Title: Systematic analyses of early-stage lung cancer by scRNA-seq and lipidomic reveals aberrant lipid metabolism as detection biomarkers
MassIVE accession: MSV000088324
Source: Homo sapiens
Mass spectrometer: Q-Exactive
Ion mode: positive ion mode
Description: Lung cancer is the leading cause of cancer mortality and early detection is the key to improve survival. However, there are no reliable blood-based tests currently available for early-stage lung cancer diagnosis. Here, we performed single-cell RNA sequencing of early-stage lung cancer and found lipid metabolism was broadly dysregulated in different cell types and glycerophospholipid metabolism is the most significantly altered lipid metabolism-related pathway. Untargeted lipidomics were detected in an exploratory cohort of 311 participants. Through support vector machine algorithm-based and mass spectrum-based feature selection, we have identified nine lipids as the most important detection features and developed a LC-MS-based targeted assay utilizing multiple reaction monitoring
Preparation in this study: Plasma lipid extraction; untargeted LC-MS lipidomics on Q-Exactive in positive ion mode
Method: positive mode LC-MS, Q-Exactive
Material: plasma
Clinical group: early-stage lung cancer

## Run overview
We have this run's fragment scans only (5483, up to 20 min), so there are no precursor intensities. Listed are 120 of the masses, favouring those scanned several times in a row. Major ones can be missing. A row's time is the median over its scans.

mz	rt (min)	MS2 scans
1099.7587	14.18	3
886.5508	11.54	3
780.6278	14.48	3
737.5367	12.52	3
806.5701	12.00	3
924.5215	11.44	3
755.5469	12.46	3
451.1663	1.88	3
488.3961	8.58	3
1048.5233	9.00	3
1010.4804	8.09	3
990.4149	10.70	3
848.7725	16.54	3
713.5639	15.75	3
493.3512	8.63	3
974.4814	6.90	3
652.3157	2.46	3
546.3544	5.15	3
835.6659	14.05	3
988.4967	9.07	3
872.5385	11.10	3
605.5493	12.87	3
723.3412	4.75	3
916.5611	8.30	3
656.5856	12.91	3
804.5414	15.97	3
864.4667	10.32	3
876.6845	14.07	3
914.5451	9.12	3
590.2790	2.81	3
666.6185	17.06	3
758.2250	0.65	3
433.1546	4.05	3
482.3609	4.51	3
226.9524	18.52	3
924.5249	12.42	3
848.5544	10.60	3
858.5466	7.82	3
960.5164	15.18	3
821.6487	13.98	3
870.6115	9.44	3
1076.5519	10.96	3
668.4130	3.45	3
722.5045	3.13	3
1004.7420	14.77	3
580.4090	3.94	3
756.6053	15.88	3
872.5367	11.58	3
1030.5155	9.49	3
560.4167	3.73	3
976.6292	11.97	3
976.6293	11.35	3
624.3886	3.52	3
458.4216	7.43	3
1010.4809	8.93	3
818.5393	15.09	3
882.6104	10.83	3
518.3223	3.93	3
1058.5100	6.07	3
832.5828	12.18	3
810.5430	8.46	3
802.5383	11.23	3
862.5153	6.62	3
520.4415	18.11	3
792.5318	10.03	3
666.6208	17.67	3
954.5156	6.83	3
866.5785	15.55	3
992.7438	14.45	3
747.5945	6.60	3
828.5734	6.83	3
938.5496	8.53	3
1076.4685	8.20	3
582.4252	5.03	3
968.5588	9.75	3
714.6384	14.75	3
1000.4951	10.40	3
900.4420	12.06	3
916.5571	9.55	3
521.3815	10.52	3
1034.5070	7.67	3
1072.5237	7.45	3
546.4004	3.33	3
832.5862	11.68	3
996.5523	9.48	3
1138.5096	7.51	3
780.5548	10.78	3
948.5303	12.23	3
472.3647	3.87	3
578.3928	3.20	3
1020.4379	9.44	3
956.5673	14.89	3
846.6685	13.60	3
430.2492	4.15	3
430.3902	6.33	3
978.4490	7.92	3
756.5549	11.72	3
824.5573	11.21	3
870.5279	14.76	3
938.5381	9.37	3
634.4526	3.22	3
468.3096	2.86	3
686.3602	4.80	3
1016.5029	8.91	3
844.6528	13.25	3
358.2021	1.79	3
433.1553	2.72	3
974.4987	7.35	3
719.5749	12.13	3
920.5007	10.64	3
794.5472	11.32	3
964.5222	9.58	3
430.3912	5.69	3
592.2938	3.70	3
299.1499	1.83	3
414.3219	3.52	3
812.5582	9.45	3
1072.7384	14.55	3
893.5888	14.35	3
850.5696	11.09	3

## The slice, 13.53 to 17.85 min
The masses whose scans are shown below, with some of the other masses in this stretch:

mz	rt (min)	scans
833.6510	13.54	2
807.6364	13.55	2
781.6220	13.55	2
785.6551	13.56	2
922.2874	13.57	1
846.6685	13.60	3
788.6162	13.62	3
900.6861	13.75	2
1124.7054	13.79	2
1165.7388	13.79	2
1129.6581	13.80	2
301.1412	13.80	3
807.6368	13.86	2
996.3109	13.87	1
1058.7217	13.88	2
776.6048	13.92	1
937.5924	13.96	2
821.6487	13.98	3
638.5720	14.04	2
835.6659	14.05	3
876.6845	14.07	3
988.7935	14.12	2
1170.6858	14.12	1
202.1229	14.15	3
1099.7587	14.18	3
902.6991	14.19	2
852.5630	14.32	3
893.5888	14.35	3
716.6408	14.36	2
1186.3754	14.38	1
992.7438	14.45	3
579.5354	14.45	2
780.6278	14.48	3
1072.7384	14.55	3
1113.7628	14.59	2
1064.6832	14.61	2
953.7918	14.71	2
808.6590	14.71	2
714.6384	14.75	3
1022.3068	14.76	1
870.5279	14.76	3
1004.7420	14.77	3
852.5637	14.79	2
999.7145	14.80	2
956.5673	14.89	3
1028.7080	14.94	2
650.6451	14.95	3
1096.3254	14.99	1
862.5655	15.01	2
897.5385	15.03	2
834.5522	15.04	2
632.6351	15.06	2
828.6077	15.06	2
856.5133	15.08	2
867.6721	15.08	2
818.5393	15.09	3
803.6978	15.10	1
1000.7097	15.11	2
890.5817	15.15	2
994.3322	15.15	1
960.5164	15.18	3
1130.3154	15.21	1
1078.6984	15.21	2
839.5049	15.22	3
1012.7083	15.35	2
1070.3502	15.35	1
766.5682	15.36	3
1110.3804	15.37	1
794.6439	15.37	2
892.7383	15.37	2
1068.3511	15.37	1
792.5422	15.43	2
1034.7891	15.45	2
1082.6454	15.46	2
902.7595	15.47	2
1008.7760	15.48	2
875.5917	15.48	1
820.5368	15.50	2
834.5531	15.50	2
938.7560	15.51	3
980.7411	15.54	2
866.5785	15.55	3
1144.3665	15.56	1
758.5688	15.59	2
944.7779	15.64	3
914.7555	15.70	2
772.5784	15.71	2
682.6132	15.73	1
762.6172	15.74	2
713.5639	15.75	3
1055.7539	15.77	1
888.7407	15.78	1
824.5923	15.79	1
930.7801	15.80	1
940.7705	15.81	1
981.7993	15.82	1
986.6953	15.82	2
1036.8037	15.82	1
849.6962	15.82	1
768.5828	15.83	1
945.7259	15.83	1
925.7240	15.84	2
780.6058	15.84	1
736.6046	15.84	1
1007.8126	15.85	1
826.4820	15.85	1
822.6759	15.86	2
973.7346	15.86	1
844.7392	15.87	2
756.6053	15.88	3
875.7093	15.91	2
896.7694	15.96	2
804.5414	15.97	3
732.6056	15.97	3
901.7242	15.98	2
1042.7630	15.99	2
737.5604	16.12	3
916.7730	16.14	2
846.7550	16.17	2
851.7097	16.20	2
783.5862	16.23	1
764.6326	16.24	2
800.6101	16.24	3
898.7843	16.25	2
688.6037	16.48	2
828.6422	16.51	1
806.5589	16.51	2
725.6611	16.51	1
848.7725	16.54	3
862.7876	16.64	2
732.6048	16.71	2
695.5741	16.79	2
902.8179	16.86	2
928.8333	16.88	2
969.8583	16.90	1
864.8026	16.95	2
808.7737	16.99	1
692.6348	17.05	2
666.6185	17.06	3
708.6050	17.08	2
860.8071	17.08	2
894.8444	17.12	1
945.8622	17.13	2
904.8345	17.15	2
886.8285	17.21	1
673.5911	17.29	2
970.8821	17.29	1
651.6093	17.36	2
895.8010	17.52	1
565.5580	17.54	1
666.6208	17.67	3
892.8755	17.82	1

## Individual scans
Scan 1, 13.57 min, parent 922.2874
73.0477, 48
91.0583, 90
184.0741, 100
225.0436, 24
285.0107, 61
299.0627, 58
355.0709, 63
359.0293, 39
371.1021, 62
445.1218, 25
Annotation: Reads as siloxane background ion. Confidence 0.95.

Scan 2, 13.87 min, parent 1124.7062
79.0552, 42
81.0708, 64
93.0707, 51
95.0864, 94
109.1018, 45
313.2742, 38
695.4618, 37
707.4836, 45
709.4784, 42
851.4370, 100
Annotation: By mass alone: 109.1018 C8H13+, 95.0864 C7H11+, 93.0707 C7H9+, 81.0708 C6H9+, 79.0552 C6H7+.

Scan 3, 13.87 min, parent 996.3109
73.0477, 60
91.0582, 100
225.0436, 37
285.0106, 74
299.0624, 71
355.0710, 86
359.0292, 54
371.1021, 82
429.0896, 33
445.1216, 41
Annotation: Reads as siloxane background ion. Confidence 0.95.

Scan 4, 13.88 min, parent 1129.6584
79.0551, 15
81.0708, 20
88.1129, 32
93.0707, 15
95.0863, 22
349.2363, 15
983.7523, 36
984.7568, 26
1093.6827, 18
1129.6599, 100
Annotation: Losses from the precursor: HCl to 1093.6827. By mass alone: 95.0863 C7H11+, 93.0707 C7H9+, 88.1129 C5H14N+, 81.0708 C6H9+, 79.0551 C6H7+.

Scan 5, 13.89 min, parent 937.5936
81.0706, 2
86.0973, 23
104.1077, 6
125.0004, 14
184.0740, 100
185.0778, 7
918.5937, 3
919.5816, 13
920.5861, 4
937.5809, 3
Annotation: Ion formula probably C50H86N2O12P+. Confidence 0.61. Likely class: Glycerophospholipids.
Annotated peaks: m/z 919.5816 C50H84N2O11P+ (loss of H2O); m/z 125.0004 C2H6O4P+; m/z 104.1077 C5H14NO+; m/z 86.0973 C5H12N+

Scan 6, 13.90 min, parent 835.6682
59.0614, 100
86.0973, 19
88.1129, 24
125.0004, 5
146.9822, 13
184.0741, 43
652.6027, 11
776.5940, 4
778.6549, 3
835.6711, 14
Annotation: Ion C47H93N2NaO6P+, likely [M+Na]+ of C47H93N2O6P; structure open. Confidence 0.73.
Annotated peaks: m/z 835.6711 C47H93N2NaO6P+ precursor; m/z 776.5940 C44H84NNaO6P+ (loss of C3H9N); m/z 88.1129 C5H14N+; m/z 86.0973 C5H12N+; m/z 59.0614 C2H7N2+

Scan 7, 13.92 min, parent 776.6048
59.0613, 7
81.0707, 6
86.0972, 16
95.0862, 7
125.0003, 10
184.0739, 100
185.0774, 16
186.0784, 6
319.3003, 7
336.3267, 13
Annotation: By mass alone: 95.0862 C7H11+, 86.0972 C5H12N+, 81.0707 C6H9+, 59.0613 C2H7N2+.

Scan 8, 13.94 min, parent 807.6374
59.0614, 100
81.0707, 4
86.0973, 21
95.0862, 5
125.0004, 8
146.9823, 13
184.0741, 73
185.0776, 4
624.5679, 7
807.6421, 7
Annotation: Ion C45H89N2NaO6P+, likely [M+Na]+ of C45H89N2O6P; structure open. Confidence 0.72.
Annotated peaks: m/z 807.6421 C45H89N2NaO6P+ precursor; m/z 95.0862 C7H11+; m/z 86.0973 C5H12N+; m/z 81.0707 C6H9+; m/z 59.0614 C2H7N2+

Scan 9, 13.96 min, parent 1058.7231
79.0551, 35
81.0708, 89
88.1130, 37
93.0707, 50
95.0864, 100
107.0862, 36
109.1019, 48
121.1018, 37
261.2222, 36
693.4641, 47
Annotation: By mass alone: 121.1018 C9H13+, 109.1019 C8H13+, 107.0862 C8H11+, 95.0864 C7H11+, 93.0707 C7H9+, 88.1130 C5H14N+, 81.0708 C6H9+, 79.0551 C6H7+.

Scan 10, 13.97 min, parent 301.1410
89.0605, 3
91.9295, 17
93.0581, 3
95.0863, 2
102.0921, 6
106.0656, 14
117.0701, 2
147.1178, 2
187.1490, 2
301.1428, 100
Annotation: Ion formula probably C16H22NaO4+. May be an in-source fragment.

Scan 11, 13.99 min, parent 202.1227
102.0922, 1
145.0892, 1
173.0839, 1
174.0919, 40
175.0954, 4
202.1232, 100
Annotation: Tentatively 6-ethoxy-2,4-dimethylquinoline, CCOc1ccc2nc(C)cc(C)c2c1 (C13H15NO, [M+H]+). Confidence 0.67.
Structure candidates for C13H15NO [M+H]+, most likely first: 6-ethoxy-2,4-dimethylquinoline, CCOc1ccc2nc(C)cc(C)c2c1, p=67%; other, p=33%
Annotated peaks: m/z 202.1232 C13H16NO+ precursor; m/z 174.0919 C11H12NO+ (loss of C2H4)

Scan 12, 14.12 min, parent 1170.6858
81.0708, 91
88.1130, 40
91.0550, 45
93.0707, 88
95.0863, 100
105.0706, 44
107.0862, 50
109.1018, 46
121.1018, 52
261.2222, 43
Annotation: By mass alone: 121.1018 C9H13+, 109.1018 C8H13+, 107.0862 C8H11+, 105.0706 C8H9+, 95.0863 C7H11+, 93.0707 C7H9+, 91.0550 C7H7+, 88.1130 C5H14N+, 81.0708 C6H9+. Possible markers: 91.0550 (benzyl or tropylium).

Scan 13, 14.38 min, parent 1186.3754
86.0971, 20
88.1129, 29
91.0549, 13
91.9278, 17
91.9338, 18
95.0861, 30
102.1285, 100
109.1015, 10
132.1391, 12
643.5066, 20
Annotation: By mass alone: 132.1391 C7H18NO+, 109.1015 C8H13+, 102.1285 C6H16N+, 95.0861 C7H11+, 91.0549 C7H7+, 88.1129 C5H14N+, 86.0971 C5H12N+.

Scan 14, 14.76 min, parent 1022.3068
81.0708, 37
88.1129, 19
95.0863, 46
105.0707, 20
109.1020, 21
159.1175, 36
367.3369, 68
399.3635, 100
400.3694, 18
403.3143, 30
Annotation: By mass alone: 159.1175 C12H15+, 109.1020 C8H13+, 105.0707 C8H9+, 95.0863 C7H11+, 88.1129 C5H14N+, 81.0708 C6H9+.

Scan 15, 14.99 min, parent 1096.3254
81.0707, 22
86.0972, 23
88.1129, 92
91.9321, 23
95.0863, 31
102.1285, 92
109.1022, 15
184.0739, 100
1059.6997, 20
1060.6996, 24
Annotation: By mass alone: 109.1022 C8H13+, 102.1285 C6H16N+, 95.0863 C7H11+, 88.1129 C5H14N+, 86.0972 C5H12N+, 81.0707 C6H9+.

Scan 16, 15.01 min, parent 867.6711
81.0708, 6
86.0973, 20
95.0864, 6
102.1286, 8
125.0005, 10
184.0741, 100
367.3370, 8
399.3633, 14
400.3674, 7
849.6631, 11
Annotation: Losses from the precursor: H2O to 849.6631. By mass alone: 102.1286 C6H16N+, 95.0864 C7H11+, 86.0973 C5H12N+, 81.0708 C6H9+.

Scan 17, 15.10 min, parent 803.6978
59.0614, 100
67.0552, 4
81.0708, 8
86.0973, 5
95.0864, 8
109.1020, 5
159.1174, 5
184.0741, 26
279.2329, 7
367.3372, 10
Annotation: By mass alone: 95.0864 C7H11+, 81.0708 C6H9+, 59.0614 C2H7N2+.

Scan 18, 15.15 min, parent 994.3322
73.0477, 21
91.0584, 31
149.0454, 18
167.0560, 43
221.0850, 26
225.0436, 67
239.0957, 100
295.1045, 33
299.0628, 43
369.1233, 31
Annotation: Reads as siloxane background ion. Confidence 0.95.

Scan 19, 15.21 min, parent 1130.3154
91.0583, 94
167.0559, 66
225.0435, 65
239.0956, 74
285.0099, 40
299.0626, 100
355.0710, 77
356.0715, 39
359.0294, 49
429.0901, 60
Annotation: Unassigned.

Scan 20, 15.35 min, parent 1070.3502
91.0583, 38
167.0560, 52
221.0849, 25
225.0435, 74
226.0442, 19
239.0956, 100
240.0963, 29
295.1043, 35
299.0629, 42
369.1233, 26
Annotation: Reads as siloxane background ion. Confidence 0.95.

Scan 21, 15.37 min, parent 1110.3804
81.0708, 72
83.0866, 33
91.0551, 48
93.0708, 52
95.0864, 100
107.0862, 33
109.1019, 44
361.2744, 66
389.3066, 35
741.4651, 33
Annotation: By mass alone: 109.1019 C8H13+, 107.0862 C8H11+, 95.0864 C7H11+, 93.0708 C7H9+, 91.0551 C7H7+, 83.0866 C6H11+, 81.0708 C6H9+. Possible markers: 91.0551 (benzyl or tropylium).

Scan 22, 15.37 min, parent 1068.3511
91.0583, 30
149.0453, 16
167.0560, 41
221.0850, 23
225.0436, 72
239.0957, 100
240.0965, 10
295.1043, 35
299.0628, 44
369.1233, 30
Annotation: Reads as siloxane background ion. Confidence 0.95.

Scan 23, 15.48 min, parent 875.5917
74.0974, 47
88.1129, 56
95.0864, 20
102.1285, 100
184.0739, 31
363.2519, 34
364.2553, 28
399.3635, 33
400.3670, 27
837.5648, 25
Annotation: By mass alone: 102.1285 C6H16N+, 95.0864 C7H11+, 88.1129 C5H14N+, 74.0974 C4H12N+.

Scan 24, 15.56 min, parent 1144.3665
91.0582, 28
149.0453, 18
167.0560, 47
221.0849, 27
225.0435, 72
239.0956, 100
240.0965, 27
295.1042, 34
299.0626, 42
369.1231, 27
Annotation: Reads as siloxane background ion. Confidence 0.95.

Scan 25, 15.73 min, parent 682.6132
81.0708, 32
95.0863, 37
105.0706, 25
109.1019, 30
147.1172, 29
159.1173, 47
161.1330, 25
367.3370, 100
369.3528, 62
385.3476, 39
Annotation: A weak lead: CE 18:2;O, C45H76O3, [M+NH4]+. A better scan would help confirm this. Confidence 0.63.
Annotated peaks: m/z 385.3476 C27H45O+; m/z 369.3528 C27H45+; m/z 367.3370 C27H43+; m/z 161.1330 C12H17+; m/z 159.1173 C12H15+; m/z 147.1172 C11H15+; m/z 109.1019 C8H13+; m/z 105.0706 C8H9+; m/z 95.0863 C7H11+; m/z 81.0708 C6H9+

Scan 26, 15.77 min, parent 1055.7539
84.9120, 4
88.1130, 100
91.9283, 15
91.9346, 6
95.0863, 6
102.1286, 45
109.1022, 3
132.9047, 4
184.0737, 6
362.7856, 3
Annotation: By mass alone: 102.1286 C6H16N+, 95.0863 C7H11+, 88.1130 C5H14N+.

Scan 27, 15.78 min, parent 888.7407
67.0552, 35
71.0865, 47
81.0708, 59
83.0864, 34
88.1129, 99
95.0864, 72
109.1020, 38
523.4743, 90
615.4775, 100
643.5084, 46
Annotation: Ion formula probably C58H98NO5+. This ion alone may not settle the call. Confidence 0.70.
Annotated peaks: m/z 643.5084 C44H67O3+; m/z 615.4775 C42H63O3+; m/z 523.4743 C33H63O4+; m/z 109.1020 C8H13+; m/z 95.0864 C7H11+; m/z 88.1129 C5H14N+; m/z 83.0864 C6H11+; m/z 81.0708 C6H9+; m/z 71.0865 C5H11+; m/z 67.0552 C5H7+

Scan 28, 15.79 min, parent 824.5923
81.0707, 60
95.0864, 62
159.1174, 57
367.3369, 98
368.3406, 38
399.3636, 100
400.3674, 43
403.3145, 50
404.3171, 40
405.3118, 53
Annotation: By mass alone: 159.1174 C12H15+, 95.0864 C7H11+, 81.0707 C6H9+.

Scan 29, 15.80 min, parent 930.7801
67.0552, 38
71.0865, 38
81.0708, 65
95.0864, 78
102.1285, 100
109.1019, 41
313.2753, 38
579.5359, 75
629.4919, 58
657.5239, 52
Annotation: By mass alone: 109.1019 C8H13+, 102.1285 C6H16N+, 95.0864 C7H11+, 81.0708 C6H9+, 71.0865 C5H11+, 67.0552 C5H7+.

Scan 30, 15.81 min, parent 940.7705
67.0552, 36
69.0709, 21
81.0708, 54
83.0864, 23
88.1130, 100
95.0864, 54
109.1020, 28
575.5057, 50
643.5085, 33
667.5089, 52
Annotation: By mass alone: 109.1020 C8H13+, 95.0864 C7H11+, 88.1130 C5H14N+, 83.0864 C6H11+, 81.0708 C6H9+, 69.0709 C5H9+, 67.0552 C5H7+.

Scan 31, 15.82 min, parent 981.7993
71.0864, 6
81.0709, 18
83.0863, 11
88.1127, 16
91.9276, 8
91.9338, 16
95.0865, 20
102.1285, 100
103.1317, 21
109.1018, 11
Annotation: By mass alone: 109.1018 C8H13+, 102.1285 C6H16N+, 95.0865 C7H11+, 88.1127 C5H14N+, 83.0863 C6H11+, 81.0709 C6H9+, 71.0864 C5H11+.

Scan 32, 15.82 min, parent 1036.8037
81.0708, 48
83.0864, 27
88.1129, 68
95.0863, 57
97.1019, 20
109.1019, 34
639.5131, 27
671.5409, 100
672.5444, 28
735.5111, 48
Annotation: By mass alone: 109.1019 C8H13+, 97.1019 C7H13+, 95.0863 C7H11+, 88.1129 C5H14N+, 83.0864 C6H11+, 81.0708 C6H9+.

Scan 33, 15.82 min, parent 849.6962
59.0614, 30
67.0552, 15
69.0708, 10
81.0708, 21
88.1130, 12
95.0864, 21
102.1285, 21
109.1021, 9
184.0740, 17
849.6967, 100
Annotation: By mass alone: 109.1021 C8H13+, 102.1285 C6H16N+, 95.0864 C7H11+, 88.1130 C5H14N+, 81.0708 C6H9+, 69.0708 C5H9+, 67.0552 C5H7+, 59.0614 C2H7N2+.

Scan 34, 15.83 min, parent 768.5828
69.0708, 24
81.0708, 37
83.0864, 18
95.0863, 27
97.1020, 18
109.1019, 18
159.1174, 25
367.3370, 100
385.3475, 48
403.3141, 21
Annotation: Ion formula probably C40H82NO12+. This spectrum alone may not be enough to confirm it. Confidence 0.60.
Structure candidates for C40H78O12 [M+NH4]+, most likely first: CCCCCCCCCCCC(=O)OCCOCCOCCOCCOCCOCCOCCOCCOCCOC(=O)CCCCCCCCC, p=23%; other, p=77%
Annotated peaks: m/z 385.3475 C27H45O+; m/z 367.3370 C27H43+; m/z 159.1174 C12H15+; m/z 109.1019 C8H13+; m/z 97.1020 C7H13+; m/z 95.0863 C7H11+; m/z 83.0864 C6H11+; m/z 81.0708 C6H9+; m/z 69.0708 C5H9+

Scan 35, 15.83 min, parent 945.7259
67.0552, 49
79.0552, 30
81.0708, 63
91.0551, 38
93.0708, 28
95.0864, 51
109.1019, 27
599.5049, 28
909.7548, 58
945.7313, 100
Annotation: Losses from the precursor: HCl to 909.7548. By mass alone: 109.1019 C8H13+, 95.0864 C7H11+, 93.0708 C7H9+, 91.0551 C7H7+, 81.0708 C6H9+, 79.0552 C6H7+, 67.0552 C5H7+. Possible markers: 91.0551 (benzyl or tropylium).

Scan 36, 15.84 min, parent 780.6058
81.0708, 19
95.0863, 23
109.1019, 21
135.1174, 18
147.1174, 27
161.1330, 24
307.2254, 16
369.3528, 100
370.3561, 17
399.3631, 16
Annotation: By mass alone: 147.1174 C11H15+, 135.1174 C10H15+, 109.1019 C8H13+, 95.0863 C7H11+, 81.0708 C6H9+.

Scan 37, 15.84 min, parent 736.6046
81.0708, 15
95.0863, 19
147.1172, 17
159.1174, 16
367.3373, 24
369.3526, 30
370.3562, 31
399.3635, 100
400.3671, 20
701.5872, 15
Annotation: By mass alone: 159.1174 C12H15+, 95.0863 C7H11+, 81.0708 C6H9+.

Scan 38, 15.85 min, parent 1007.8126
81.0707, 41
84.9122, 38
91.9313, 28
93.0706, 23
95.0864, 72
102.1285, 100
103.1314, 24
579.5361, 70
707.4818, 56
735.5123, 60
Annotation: By mass alone: 102.1285 C6H16N+, 95.0864 C7H11+, 93.0706 C7H9+, 81.0707 C6H9+.

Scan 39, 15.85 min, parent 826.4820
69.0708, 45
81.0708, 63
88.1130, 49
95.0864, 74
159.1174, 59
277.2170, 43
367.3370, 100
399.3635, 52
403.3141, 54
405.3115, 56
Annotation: By mass alone: 159.1174 C12H15+, 95.0864 C7H11+, 88.1130 C5H14N+, 81.0708 C6H9+, 69.0708 C5H9+.

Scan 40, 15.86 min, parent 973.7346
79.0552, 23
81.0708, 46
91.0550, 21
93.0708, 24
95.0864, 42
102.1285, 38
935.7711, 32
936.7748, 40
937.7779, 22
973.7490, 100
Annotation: Ion formula probably C63H98NaO6+.
Annotated peaks: m/z 95.0864 C7H11+; m/z 93.0708 C7H9+; m/z 91.0550 C7H7+; m/z 81.0708 C6H9+; m/z 79.0552 C6H7+

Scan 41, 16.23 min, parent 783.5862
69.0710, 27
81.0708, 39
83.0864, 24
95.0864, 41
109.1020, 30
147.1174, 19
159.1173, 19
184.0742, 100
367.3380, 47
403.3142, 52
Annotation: By mass alone: 147.1174 C11H15+, 109.1020 C8H13+, 95.0864 C7H11+, 83.0864 C6H11+, 81.0708 C6H9+, 69.0710 C5H9+.

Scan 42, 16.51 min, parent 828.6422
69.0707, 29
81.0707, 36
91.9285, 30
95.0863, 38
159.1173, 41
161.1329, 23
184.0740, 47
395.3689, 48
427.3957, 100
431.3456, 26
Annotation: By mass alone: 95.0863 C7H11+, 81.0707 C6H9+, 69.0707 C5H9+.

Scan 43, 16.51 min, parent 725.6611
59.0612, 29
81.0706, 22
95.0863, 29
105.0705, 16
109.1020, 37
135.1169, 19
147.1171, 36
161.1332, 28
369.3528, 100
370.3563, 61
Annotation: By mass alone: 161.1332 C12H17+, 109.1020 C8H13+, 105.0705 C8H9+, 95.0863 C7H11+, 81.0706 C6H9+, 59.0612 C2H7N2+.

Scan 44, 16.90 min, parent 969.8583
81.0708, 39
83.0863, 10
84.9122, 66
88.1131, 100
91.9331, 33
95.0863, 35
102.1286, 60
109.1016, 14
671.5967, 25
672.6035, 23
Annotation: Ion formula C61H113N2O6+; adduct and structure open. This ion alone may not settle the call. Confidence 0.91.
Annotated peaks: m/z 109.1016 C8H13+; m/z 102.1286 C6H16N+; m/z 95.0863 C7H11+; m/z 88.1131 C5H14N+; m/z 83.0863 C6H11+; m/z 81.0708 C6H9+

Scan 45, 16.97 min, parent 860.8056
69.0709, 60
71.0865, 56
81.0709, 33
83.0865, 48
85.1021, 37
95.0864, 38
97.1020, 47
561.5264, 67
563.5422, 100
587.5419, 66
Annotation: Ion C55H106NO5+, likely [M+NH4]+ of C55H102O5; structure open. Confidence 0.97.
Annotated peaks: m/z 587.5419 C39H71O3+; m/z 563.5422 C37H71O3+; m/z 561.5264 C37H69O3+; m/z 97.1020 C7H13+; m/z 95.0864 C7H11+; m/z 85.1021 C6H13+; m/z 83.0865 C6H11+; m/z 81.0709 C6H9+; m/z 71.0865 C5H11+; m/z 69.0709 C5H9+

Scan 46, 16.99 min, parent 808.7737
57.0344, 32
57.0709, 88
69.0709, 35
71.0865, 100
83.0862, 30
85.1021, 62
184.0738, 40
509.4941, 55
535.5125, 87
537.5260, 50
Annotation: By mass alone: 85.1021 C6H13+, 83.0862 C6H11+, 71.0865 C5H11+, 69.0709 C5H9+, 57.0709 C4H9+, 57.0344 C3H5O+.

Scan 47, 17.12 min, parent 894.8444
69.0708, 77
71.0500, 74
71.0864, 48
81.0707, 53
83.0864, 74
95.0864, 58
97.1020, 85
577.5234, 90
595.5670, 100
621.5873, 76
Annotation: Ion formula probably C56H110NO6+. The selected precursor is its M+2 isotope peak. Confidence 0.76.

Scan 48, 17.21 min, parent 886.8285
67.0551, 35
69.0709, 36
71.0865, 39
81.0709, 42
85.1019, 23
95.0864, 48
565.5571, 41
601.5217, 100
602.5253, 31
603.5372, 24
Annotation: Ion C57H108NO5+, likely [M+NH4]+ of C57H104O5; structure open. Confidence 0.71.
Annotated peaks: m/z 603.5372 C39H71O4+; m/z 601.5217 C39H69O4+; m/z 565.5571 C37H73O3+; m/z 95.0864 C7H11+; m/z 85.1019 C6H13+; m/z 81.0709 C6H9+; m/z 71.0865 C5H11+; m/z 69.0709 C5H9+; m/z 67.0551 C5H7+

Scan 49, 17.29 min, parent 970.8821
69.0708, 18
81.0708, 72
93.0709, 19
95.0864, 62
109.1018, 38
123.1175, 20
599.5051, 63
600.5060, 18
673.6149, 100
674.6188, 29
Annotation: Lipid: TG 59:4 (C62H112O6, [M+NH4]+). Sum composition; the individual chains are not resolved.
Annotated peaks: m/z 673.6149 C44H81O4+; m/z 599.5051 C39H67O4+; m/z 123.1175 C9H15+; m/z 109.1018 C8H13+; m/z 95.0864 C7H11+; m/z 93.0709 C7H9+; m/z 81.0708 C6H9+; m/z 69.0708 C5H9+

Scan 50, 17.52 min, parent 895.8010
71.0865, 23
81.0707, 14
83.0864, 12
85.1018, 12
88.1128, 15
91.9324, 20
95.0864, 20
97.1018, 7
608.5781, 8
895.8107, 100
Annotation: By mass alone: 97.1018 C7H13+, 95.0864 C7H11+, 88.1128 C5H14N+, 85.1018 C6H13+, 83.0864 C6H11+, 81.0707 C6H9+, 71.0865 C5H11+.

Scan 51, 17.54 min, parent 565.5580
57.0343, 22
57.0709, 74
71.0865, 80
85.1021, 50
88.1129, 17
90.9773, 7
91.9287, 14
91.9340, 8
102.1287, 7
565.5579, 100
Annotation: By mass alone: 102.1287 C6H16N+, 88.1129 C5H14N+, 85.1021 C6H13+, 71.0865 C5H11+, 57.0709 C4H9+, 57.0343 C3H5O+.

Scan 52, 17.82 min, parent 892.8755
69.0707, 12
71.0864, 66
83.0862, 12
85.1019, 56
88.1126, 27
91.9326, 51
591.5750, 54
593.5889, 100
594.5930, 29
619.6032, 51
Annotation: Ion formula probably C57H114NO5+. Confidence 0.80. Likely class: Glycerolipids.
Annotated peaks: m/z 619.6032 C41H79O3+; m/z 593.5889 C39H77O3+; m/z 591.5750 C39H75O3+; m/z 85.1019 C6H13+; m/z 83.0862 C6H11+; m/z 71.0864 C5H11+; m/z 69.0707 C5H9+

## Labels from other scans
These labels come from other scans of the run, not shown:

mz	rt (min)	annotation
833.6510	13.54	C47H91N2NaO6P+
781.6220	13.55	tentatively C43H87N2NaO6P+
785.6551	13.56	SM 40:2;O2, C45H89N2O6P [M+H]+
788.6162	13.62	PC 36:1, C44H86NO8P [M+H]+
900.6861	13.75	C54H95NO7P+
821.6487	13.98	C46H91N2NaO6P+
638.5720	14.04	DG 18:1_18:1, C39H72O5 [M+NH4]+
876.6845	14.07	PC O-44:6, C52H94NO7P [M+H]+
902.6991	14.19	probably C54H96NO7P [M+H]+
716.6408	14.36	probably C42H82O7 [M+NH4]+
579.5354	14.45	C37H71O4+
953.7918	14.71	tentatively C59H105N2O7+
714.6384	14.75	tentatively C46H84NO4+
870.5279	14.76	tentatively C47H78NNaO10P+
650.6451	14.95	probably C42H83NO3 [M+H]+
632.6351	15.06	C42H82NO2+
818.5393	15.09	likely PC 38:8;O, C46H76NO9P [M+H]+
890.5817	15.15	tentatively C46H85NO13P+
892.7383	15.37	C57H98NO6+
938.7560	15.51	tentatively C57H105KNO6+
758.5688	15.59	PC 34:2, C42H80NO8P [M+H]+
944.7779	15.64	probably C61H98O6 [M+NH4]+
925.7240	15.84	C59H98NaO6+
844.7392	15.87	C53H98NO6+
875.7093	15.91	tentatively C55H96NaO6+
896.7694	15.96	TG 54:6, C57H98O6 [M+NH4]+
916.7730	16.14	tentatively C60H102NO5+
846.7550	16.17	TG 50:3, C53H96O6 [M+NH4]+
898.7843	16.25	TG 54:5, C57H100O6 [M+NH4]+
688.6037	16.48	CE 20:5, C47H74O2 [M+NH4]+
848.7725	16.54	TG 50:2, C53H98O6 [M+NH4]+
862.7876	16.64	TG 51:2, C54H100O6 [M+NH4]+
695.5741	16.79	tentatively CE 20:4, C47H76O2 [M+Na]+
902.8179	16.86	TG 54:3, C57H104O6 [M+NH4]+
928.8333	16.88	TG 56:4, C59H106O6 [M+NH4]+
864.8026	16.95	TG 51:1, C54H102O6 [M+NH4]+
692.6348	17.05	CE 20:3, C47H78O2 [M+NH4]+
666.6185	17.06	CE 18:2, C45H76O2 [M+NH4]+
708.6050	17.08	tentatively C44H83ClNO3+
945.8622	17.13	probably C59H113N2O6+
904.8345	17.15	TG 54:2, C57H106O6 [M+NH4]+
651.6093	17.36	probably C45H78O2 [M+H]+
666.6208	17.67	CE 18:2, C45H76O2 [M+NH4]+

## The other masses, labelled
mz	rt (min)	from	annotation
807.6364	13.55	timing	probably [M+Na]+ of the molecule that gives 785.6551 (SM 40:2;O2)
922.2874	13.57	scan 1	probably a siloxane background ion
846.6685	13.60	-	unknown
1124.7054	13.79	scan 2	unknown
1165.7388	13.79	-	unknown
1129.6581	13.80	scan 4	unknown
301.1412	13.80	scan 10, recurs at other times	tentatively C16H22NaO4+ (perhaps background, or a peak's tail)
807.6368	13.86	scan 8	probably C45H89N2O6P [M+Na]+
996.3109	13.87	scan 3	probably a siloxane background ion
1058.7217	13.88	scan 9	unknown
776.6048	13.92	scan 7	unknown
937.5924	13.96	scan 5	tentatively C50H86N2O12P+
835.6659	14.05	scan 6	probably C47H93N2O6P [M+Na]+
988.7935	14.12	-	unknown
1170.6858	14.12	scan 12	unknown
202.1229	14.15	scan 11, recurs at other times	tentatively 6-ethoxy-2,4-dimethylquinoline, C13H15NO [M+H]+ (perhaps background, or a peak's tail)
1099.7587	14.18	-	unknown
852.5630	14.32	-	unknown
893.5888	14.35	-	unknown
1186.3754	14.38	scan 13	unknown
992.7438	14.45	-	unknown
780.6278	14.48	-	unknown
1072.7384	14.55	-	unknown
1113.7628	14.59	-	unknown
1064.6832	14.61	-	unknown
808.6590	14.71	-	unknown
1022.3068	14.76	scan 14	unknown
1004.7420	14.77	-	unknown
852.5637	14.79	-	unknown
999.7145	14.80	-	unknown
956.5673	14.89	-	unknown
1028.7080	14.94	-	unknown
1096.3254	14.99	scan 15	unknown
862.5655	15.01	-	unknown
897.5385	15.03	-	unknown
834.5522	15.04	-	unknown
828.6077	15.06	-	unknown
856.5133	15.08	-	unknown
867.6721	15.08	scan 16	unknown
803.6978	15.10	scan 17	unknown
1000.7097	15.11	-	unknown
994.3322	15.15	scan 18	probably a siloxane background ion
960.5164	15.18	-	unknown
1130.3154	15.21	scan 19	unknown
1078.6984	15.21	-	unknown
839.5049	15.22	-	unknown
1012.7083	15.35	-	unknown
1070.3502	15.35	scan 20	probably a siloxane background ion
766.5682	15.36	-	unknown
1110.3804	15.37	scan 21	unknown
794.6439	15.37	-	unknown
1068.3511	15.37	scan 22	probably a siloxane background ion
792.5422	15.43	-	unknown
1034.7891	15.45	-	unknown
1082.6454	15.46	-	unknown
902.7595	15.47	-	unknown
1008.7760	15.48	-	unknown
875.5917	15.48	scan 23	unknown
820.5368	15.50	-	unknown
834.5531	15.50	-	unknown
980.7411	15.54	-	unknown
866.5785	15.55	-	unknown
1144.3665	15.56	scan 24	probably a siloxane background ion
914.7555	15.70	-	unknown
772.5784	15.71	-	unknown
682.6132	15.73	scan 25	tentatively CE 18:2;O, C45H76O3 [M+NH4]+
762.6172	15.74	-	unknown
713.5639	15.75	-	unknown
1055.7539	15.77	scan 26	unknown
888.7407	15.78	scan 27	tentatively C58H98NO5+
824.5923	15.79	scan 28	unknown
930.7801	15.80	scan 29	unknown
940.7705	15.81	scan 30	unknown
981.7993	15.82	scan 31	unknown
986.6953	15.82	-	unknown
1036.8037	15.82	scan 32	unknown
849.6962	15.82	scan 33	unknown
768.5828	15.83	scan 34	tentatively C40H82NO12+
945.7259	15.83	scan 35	unknown
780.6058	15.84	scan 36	unknown
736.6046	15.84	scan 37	unknown
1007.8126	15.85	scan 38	unknown
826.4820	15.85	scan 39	unknown
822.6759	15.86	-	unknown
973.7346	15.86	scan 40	tentatively C63H98NaO6+
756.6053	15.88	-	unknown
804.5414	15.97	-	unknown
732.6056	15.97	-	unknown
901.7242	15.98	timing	probably [M+Na]+ of the molecule that gives 896.7694 (TG 54:6)
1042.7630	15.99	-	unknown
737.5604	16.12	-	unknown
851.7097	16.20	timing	probably [M+Na]+ of the molecule that gives 846.7550 (TG 50:3)
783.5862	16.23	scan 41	unknown
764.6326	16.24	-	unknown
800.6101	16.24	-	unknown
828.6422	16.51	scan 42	unknown
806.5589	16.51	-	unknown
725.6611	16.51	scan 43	unknown
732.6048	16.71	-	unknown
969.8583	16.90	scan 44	probably C61H113N2O6+
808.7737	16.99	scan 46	unknown
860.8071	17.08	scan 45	probably C55H102O5 [M+NH4]+
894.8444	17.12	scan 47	perhaps an isotope peak of C56H110NO6+
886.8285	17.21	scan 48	probably C57H104O5 [M+NH4]+
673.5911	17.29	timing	probably [M+Na]+ of the molecule that gives 651.6093 (C45H78O2)
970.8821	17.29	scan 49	TG 59:4, C62H112O6 [M+NH4]+
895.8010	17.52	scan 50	unknown
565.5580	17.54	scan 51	unknown
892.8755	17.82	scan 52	tentatively C57H114NO5+

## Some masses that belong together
- At 13.56 min, 2 masses probably come from one molecule, SM 40:2;O2 (C45H89N2O6P): 785.6551 [M+H]+ and 807.6364 [M+Na]+.
- At 15.96 min, 2 masses probably come from one molecule, TG 54:6 (C57H98O6): 896.7694 [M+NH4]+ and 901.7242 [M+Na]+.
- At 16.17 min, 2 masses probably come from one molecule, TG 50:3 (C53H96O6): 846.7550 [M+NH4]+ and 851.7097 [M+Na]+.
- At 17.36 min, 2 masses probably come from one molecule, C45H78O2: 651.6093 [M+H]+ and 673.5911 [M+Na]+.